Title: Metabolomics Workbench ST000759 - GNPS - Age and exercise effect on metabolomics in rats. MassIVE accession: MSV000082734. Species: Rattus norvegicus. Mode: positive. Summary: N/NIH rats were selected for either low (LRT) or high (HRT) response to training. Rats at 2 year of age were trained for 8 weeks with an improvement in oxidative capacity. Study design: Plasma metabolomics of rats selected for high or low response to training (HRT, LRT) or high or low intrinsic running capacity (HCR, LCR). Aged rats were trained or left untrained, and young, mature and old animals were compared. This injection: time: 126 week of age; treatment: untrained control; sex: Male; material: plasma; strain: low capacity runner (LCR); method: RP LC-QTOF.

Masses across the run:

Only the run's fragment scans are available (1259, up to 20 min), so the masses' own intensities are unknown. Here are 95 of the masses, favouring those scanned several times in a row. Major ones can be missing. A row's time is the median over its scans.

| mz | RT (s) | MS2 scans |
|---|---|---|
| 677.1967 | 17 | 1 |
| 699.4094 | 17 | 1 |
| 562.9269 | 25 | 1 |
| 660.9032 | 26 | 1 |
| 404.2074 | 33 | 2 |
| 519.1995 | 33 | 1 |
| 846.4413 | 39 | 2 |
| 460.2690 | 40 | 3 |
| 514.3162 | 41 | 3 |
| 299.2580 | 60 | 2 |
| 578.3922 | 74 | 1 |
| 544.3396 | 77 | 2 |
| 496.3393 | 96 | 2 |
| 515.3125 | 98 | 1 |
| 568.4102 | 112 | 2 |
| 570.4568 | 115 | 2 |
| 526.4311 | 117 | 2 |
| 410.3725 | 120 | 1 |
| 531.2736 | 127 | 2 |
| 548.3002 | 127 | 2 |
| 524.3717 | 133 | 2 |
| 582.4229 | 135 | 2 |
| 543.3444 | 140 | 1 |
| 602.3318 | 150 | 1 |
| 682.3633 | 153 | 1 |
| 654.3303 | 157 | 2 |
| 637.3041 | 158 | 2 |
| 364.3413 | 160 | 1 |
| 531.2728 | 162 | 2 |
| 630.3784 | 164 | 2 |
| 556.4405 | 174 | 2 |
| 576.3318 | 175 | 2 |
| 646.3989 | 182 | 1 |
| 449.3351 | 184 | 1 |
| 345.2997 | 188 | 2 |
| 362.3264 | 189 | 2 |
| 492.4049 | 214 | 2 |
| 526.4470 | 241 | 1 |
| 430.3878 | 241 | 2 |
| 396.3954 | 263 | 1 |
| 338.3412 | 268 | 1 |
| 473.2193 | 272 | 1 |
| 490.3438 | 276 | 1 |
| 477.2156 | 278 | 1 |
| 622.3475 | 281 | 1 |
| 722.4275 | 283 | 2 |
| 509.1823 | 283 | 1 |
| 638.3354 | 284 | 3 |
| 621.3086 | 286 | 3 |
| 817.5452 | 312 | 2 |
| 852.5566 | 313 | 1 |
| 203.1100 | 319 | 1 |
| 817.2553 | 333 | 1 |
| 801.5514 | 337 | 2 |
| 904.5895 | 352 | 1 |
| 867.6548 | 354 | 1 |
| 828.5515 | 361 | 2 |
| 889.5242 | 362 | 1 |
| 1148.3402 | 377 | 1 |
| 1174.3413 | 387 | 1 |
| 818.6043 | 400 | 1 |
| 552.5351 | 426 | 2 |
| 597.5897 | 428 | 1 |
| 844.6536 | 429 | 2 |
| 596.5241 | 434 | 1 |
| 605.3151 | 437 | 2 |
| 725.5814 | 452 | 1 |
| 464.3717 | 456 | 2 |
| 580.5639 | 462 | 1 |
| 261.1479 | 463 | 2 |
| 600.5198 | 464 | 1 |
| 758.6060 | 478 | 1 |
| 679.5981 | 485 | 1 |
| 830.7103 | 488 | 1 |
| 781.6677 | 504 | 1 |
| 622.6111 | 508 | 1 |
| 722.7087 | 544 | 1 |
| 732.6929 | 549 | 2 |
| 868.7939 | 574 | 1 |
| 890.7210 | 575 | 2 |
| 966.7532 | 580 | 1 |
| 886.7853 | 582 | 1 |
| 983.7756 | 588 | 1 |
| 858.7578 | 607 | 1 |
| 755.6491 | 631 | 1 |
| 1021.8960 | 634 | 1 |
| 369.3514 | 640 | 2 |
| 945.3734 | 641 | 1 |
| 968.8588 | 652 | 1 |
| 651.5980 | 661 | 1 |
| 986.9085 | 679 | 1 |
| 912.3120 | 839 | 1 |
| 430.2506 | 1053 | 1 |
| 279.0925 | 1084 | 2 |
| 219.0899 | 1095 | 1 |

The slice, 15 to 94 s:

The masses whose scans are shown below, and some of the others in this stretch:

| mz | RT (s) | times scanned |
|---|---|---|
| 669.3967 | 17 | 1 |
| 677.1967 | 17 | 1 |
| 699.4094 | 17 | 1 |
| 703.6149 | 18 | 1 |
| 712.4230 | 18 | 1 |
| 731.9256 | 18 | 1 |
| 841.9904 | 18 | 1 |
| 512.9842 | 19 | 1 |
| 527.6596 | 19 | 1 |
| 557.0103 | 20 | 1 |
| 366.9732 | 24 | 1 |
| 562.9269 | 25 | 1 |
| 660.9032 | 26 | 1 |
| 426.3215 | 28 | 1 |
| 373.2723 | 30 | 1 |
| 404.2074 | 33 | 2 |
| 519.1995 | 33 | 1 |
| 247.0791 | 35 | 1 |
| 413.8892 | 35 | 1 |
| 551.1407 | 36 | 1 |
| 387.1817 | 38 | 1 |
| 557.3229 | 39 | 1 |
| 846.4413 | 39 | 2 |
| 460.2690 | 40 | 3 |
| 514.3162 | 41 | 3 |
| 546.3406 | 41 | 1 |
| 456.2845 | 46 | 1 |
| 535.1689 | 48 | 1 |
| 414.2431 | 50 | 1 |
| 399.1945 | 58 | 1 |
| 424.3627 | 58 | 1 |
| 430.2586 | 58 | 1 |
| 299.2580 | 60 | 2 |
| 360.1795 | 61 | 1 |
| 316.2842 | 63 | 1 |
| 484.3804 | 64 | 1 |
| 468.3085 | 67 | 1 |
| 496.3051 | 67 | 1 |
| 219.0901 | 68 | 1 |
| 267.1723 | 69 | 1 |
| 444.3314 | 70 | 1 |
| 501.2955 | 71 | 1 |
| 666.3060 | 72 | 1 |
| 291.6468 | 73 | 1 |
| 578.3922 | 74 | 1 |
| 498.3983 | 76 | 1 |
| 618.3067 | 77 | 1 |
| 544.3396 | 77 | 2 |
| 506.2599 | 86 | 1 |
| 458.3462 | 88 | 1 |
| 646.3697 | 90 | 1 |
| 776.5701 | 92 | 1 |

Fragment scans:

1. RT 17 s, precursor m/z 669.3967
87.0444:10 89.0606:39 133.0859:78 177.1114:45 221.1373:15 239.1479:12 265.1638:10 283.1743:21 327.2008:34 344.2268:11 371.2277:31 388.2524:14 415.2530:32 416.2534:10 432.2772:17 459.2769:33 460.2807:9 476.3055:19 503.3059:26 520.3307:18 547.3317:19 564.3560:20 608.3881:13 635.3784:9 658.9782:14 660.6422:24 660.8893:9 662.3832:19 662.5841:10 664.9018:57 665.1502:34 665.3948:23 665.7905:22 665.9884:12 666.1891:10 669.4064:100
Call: Fragments with one fitting formula: 89.0606 C4H9O2+, 87.0444 C4H7O2+.

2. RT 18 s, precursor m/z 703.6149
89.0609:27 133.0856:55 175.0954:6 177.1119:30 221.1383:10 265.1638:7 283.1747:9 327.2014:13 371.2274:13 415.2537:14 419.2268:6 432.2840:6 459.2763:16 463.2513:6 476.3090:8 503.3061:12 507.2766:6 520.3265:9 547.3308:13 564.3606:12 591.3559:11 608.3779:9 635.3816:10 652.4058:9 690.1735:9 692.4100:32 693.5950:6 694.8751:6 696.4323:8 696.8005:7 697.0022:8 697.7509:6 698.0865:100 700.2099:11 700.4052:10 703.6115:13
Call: Fragments with one fitting formula: 89.0609 C4H9O2+.

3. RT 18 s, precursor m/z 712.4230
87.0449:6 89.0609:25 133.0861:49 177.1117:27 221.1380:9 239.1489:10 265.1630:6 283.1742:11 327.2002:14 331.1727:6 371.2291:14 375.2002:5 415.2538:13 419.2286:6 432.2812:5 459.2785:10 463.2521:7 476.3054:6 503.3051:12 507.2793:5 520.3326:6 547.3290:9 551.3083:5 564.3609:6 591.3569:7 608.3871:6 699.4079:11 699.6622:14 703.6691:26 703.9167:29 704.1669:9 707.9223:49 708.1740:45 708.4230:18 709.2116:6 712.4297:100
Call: Fragments with one fitting formula: 89.0609 C4H9O2+, 87.0449 C4H7O2+.

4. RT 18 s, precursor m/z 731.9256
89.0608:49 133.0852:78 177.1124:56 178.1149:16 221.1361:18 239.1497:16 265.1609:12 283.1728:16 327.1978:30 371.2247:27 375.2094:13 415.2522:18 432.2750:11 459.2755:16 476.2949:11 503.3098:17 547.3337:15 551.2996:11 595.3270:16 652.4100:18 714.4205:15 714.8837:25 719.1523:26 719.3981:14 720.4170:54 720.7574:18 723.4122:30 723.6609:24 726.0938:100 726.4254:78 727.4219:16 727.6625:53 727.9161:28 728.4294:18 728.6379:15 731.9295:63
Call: Fragments with one fitting formula: 89.0608 C4H9O2+.

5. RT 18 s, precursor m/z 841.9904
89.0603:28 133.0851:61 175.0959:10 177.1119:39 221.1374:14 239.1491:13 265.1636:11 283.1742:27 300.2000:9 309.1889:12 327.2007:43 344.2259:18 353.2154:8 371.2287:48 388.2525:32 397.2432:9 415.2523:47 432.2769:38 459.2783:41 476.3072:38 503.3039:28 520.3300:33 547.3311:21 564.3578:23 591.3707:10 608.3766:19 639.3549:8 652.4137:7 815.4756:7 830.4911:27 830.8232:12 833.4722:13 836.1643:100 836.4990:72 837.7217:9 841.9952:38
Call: Fragments with one fitting formula: 89.0603 C4H9O2+.

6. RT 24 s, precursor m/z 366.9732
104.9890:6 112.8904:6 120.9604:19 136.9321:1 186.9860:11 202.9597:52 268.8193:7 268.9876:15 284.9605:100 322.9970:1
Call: Likely inorganic or metal-containing ion. Confidence 0.80.

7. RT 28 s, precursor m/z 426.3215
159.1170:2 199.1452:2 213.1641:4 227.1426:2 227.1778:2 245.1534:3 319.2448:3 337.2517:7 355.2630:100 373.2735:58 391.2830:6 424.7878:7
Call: Putatively cholic acid (C24H40O5, [M+NH4]+): CC(CCC(=O)O)C1CCC2C3C(O)CC4CC(O)CCC4(C)C3CC(O)C12C. (Steroids and steroid derivatives).
Fragment ions: 159.1170 C12H15+ | 213.1641 C16H21+ | 227.1426 C16H19O+ | 337.2517 C24H33O+ | 355.2630 C24H35O2+ | 373.2735 C24H37O3+ (loss of 2 H2O + NH3) | 391.2830 C24H39O4+ (loss of H2O + NH3)

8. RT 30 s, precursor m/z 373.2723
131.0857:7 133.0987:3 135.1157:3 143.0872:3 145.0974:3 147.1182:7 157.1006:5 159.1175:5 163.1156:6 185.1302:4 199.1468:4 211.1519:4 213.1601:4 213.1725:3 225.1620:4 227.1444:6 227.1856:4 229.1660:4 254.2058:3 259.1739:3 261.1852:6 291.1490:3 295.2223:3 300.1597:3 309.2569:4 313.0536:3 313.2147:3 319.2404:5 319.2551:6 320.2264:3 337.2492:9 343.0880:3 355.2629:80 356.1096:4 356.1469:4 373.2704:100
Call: Elutes with scan 7, and the two masses fit one molecule, C24H40O5, as [M+NH4]+ there and [M+H-2H2O]+ here. Going by this scan only: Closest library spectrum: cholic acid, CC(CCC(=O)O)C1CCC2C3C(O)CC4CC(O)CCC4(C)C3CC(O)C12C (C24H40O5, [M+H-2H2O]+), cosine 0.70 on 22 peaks; too weak to name it. Precursor loses H2O to 355.2629. Fragments with one fitting formula: 159.1175 C12H15+, 131.0857 C10H11+.

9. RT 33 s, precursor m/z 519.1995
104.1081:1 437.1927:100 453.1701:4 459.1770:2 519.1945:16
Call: Tentative composition C28H32NaO8+. Confidence 0.61.
Fragment ions: 437.1927 C24H30NaO6+ (loss of C4H2O2) | 519.1945 C28H32NaO8+ (precursor)

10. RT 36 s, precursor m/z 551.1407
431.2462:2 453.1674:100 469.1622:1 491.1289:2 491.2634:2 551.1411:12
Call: Formula candidates: C22H33O12P2+, score 0.09. Precursor loses H3PO4 to 453.1674.

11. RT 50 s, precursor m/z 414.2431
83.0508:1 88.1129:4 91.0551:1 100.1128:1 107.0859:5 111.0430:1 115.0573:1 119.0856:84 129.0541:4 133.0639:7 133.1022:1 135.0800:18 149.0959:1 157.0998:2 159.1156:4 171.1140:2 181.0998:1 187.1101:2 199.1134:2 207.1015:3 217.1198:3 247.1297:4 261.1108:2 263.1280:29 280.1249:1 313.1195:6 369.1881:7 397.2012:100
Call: Fragments with one fitting formula: 119.0856 C9H11+, 107.0859 C8H11+.

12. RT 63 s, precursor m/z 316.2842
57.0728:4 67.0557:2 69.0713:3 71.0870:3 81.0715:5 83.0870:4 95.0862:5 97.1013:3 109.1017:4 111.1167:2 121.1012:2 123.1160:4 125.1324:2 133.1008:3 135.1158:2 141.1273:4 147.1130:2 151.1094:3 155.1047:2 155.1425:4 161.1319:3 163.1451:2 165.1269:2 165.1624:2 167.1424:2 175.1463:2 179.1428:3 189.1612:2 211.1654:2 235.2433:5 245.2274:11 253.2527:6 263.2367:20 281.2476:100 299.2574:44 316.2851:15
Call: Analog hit: Nephromopsic acid | CCCCCCCCCCCCCC1OC(=O)C(C)C1C(=O)O | [M+NH4]+ | delta -27.9949 | -CO. So [M+NH4]+ of C18H34O3. The scaffold is a hypothesis.
Fragment ions: 95.0862 C7H11+ | 97.1013 C7H13+ | 109.1017 C8H13+ | 111.1167 C8H15+ | 121.1012 C9H13+ | 123.1160 C9H15+ | 133.1008 C10H13+ | 161.1319 C12H17+ | 165.1269 C11H17O+ | 235.2433 C17H31+ | 245.2274 C18H29+ | 253.2527 C17H33O+ (loss of CH5NO2) | 263.2367 C18H31O+ (loss of 2 H2O + NH3) | 281.2476 C18H33O2+ (loss of H2O + NH3) | 299.2574 C18H35O3+ (loss of NH3) | 316.2851 C18H38NO3+ (precursor)

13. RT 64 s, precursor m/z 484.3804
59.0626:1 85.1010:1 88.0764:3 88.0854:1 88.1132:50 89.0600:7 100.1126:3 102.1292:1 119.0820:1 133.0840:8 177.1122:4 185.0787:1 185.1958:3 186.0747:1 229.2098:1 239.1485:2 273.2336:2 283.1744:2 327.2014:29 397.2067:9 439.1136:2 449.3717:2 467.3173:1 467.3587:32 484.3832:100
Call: Ion formula C24H54NO8+; adduct and structure open. Confidence 0.97. Likely class: Organooxygen compounds.
Fragment ions: 89.0600 C4H9O2+ | 177.1122 C8H17O4+ | 239.1485 C10H23O6+ | 327.2014 C14H31O8+ | 467.3587 C24H51O8+ (loss of NH3) | 484.3832 C24H54NO8+ (precursor)

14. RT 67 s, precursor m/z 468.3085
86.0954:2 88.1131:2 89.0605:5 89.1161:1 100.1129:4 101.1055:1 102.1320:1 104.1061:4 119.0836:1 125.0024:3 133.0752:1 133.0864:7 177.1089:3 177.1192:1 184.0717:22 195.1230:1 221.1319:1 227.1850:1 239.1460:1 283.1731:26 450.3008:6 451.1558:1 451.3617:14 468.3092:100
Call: Lipid: LPC 14:0 (C22H46NO7P, [M+H]+). Branching and the place of the chain on the backbone are not determined.
Fragment ions: 88.1131 C5H14N+ | 89.0605 C4H9O2+ | 100.1129 C6H14N+ | 104.1061 C5H14NO+ | 133.0864 C6H13O3+ | 450.3008 C22H45NO6P+ (loss of H2O) | 468.3092 C22H47NO7P+ (precursor)

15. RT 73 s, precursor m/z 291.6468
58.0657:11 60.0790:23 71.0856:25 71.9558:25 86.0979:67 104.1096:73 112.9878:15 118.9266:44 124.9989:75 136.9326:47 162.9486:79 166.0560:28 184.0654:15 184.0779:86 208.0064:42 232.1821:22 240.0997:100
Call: Fragments with one fitting formula: 71.0856 C5H11+, 58.0657 C3H8N+.

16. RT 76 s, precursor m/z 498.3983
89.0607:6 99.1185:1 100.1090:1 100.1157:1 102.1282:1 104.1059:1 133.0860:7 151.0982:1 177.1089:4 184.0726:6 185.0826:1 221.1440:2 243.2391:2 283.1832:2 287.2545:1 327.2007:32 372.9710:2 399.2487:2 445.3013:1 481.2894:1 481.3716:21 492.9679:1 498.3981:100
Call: C25H56NO8+; most likely C25H52O8 as [M+NH4]+. No structure assigned. Confidence 0.95. Likely class: Organooxygen compounds.
Fragment ions: 89.0607 C4H9O2+ | 133.0860 C6H13O3+ | 327.2007 C14H31O8+ | 481.3716 C25H53O8+ (loss of NH3) | 498.3981 C25H56NO8+ (precursor)

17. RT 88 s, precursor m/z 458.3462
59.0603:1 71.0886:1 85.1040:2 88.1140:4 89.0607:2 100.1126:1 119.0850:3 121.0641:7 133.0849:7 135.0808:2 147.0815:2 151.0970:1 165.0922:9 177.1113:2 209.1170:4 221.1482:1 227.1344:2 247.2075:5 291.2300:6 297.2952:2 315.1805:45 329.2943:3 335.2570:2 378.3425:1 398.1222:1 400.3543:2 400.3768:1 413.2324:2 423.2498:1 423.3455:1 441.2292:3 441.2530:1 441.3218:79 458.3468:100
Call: C25H48NO6+; most likely C25H44O6 as [M+NH4]+. No structure assigned. Confidence 0.98. Likely class: Benzene and substituted derivatives.
Ranked candidates for C25H44O6 [M+NH4]+: 0.50 CCCCCCC(C)(C)c1ccc(OCCOCCOCCOCCOCCO)cc1 | 0.06 CCCCCCCCCc1ccc(OCCOCCOCCOCCOCCO)cc1 | 0.04 CCC(C)CCC(CC)c1ccc(OCCOCCOCCOCCOCCO)cc1 | 0.04 CCCCCC(C)(CC)c1ccc(OCCOCCOCCOCCOCCO)cc1 | 0.36 not listed
Fragment ions: 121.0641 C8H9O+ | 165.0922 C10H13O2+ | 209.1170 C12H17O3+ | 247.2075 C17H27O+ | 315.1805 C16H27O6+ | 441.3218 C25H45O6+ (loss of NH3) | 458.3468 C25H48NO6+ (precursor)

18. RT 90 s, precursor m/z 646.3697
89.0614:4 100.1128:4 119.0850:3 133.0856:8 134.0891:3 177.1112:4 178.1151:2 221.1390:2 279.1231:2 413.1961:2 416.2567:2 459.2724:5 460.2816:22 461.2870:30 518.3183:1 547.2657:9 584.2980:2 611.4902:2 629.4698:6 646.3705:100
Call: Fragments with one fitting formula: 119.0850 C9H11+, 100.1128 C6H14N+.

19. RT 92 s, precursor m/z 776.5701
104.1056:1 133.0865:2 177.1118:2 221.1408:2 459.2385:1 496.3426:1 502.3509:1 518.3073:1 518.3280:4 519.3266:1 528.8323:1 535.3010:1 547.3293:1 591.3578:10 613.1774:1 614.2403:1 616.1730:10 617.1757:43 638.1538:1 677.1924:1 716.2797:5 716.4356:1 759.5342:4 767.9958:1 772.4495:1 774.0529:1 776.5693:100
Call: Tentative composition C38H82NO14+. This scan alone may not settle the call.

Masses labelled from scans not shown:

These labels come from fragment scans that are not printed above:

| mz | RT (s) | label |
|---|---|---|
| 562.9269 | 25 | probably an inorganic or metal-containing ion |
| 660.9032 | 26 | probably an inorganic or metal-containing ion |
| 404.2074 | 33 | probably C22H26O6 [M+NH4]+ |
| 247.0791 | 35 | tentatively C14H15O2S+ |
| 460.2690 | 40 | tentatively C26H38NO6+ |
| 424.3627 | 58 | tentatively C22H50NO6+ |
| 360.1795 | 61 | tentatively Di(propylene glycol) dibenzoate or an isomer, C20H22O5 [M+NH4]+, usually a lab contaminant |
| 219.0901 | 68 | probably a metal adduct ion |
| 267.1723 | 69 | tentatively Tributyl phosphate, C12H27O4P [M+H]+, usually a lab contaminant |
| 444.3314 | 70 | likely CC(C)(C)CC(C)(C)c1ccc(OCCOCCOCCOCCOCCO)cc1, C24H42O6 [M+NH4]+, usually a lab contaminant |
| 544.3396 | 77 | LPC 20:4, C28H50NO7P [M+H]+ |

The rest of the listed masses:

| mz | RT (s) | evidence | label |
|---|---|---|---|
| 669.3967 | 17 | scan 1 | unlabelled |
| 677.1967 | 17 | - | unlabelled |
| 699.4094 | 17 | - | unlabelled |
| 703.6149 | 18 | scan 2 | unlabelled |
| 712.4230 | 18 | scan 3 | unlabelled |
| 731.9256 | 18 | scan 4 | unlabelled |
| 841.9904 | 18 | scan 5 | unlabelled |
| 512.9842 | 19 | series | likely an ethoxylated polymer, one of a series with steps of C2H4O |
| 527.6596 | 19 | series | likely an ethoxylated polymer, one of a series with steps of C2H4O |
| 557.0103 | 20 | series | likely an ethoxylated polymer, one of a series with steps of C2H4O |
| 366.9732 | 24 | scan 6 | probably an inorganic or metal-containing ion |
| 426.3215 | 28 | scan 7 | putatively cholic acid, C24H40O5 [M+NH4]+ |
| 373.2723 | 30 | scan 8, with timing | probably [M+H-2H2O]+ of the molecule that gives 426.3215 (putatively cholic acid) |
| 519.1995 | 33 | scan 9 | tentatively C28H32NaO8+ |
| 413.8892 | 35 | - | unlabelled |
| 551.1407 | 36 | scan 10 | unlabelled |
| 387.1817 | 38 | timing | probably [M+H]+ of the molecule that gives 404.2074 (C22H26O6) |
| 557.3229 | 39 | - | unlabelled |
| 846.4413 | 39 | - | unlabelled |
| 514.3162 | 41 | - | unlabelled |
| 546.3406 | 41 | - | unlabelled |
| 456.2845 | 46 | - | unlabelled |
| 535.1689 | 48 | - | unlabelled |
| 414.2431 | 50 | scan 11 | unlabelled |
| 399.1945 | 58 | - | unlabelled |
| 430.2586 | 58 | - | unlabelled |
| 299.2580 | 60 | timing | probably [M+H]+ of the molecule that gives 316.2842 (C18H34O3) |
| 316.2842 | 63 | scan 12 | probably C18H34O3 [M+NH4]+ |
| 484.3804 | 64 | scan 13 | C24H54NO8+ |
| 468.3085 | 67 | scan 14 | LPC 14:0, C22H46NO7P [M+H]+ |
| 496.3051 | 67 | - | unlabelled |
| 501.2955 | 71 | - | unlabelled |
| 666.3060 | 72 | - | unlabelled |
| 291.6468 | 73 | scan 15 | unlabelled |
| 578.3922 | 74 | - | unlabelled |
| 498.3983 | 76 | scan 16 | probably C25H52O8 [M+NH4]+ |
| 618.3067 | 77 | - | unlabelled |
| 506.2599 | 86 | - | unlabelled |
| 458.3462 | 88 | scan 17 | probably C25H44O6 [M+NH4]+ |
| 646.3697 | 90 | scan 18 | unlabelled |
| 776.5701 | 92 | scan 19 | tentatively C38H82NO14+ |

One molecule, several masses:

- At 28 s, 2 masses probably come from one molecule, putatively cholic acid (C24H40O5): 426.3215 [M+NH4]+ and 373.2723 [M+H-2H2O]+.
- At 33 s, 2 masses probably come from one molecule, C22H26O6: 404.2074 [M+NH4]+ and 387.1817 [M+H]+.
- At 63 s, 2 masses probably come from one molecule, C18H34O3: 316.2842 [M+NH4]+ and 299.2580 [M+H]+.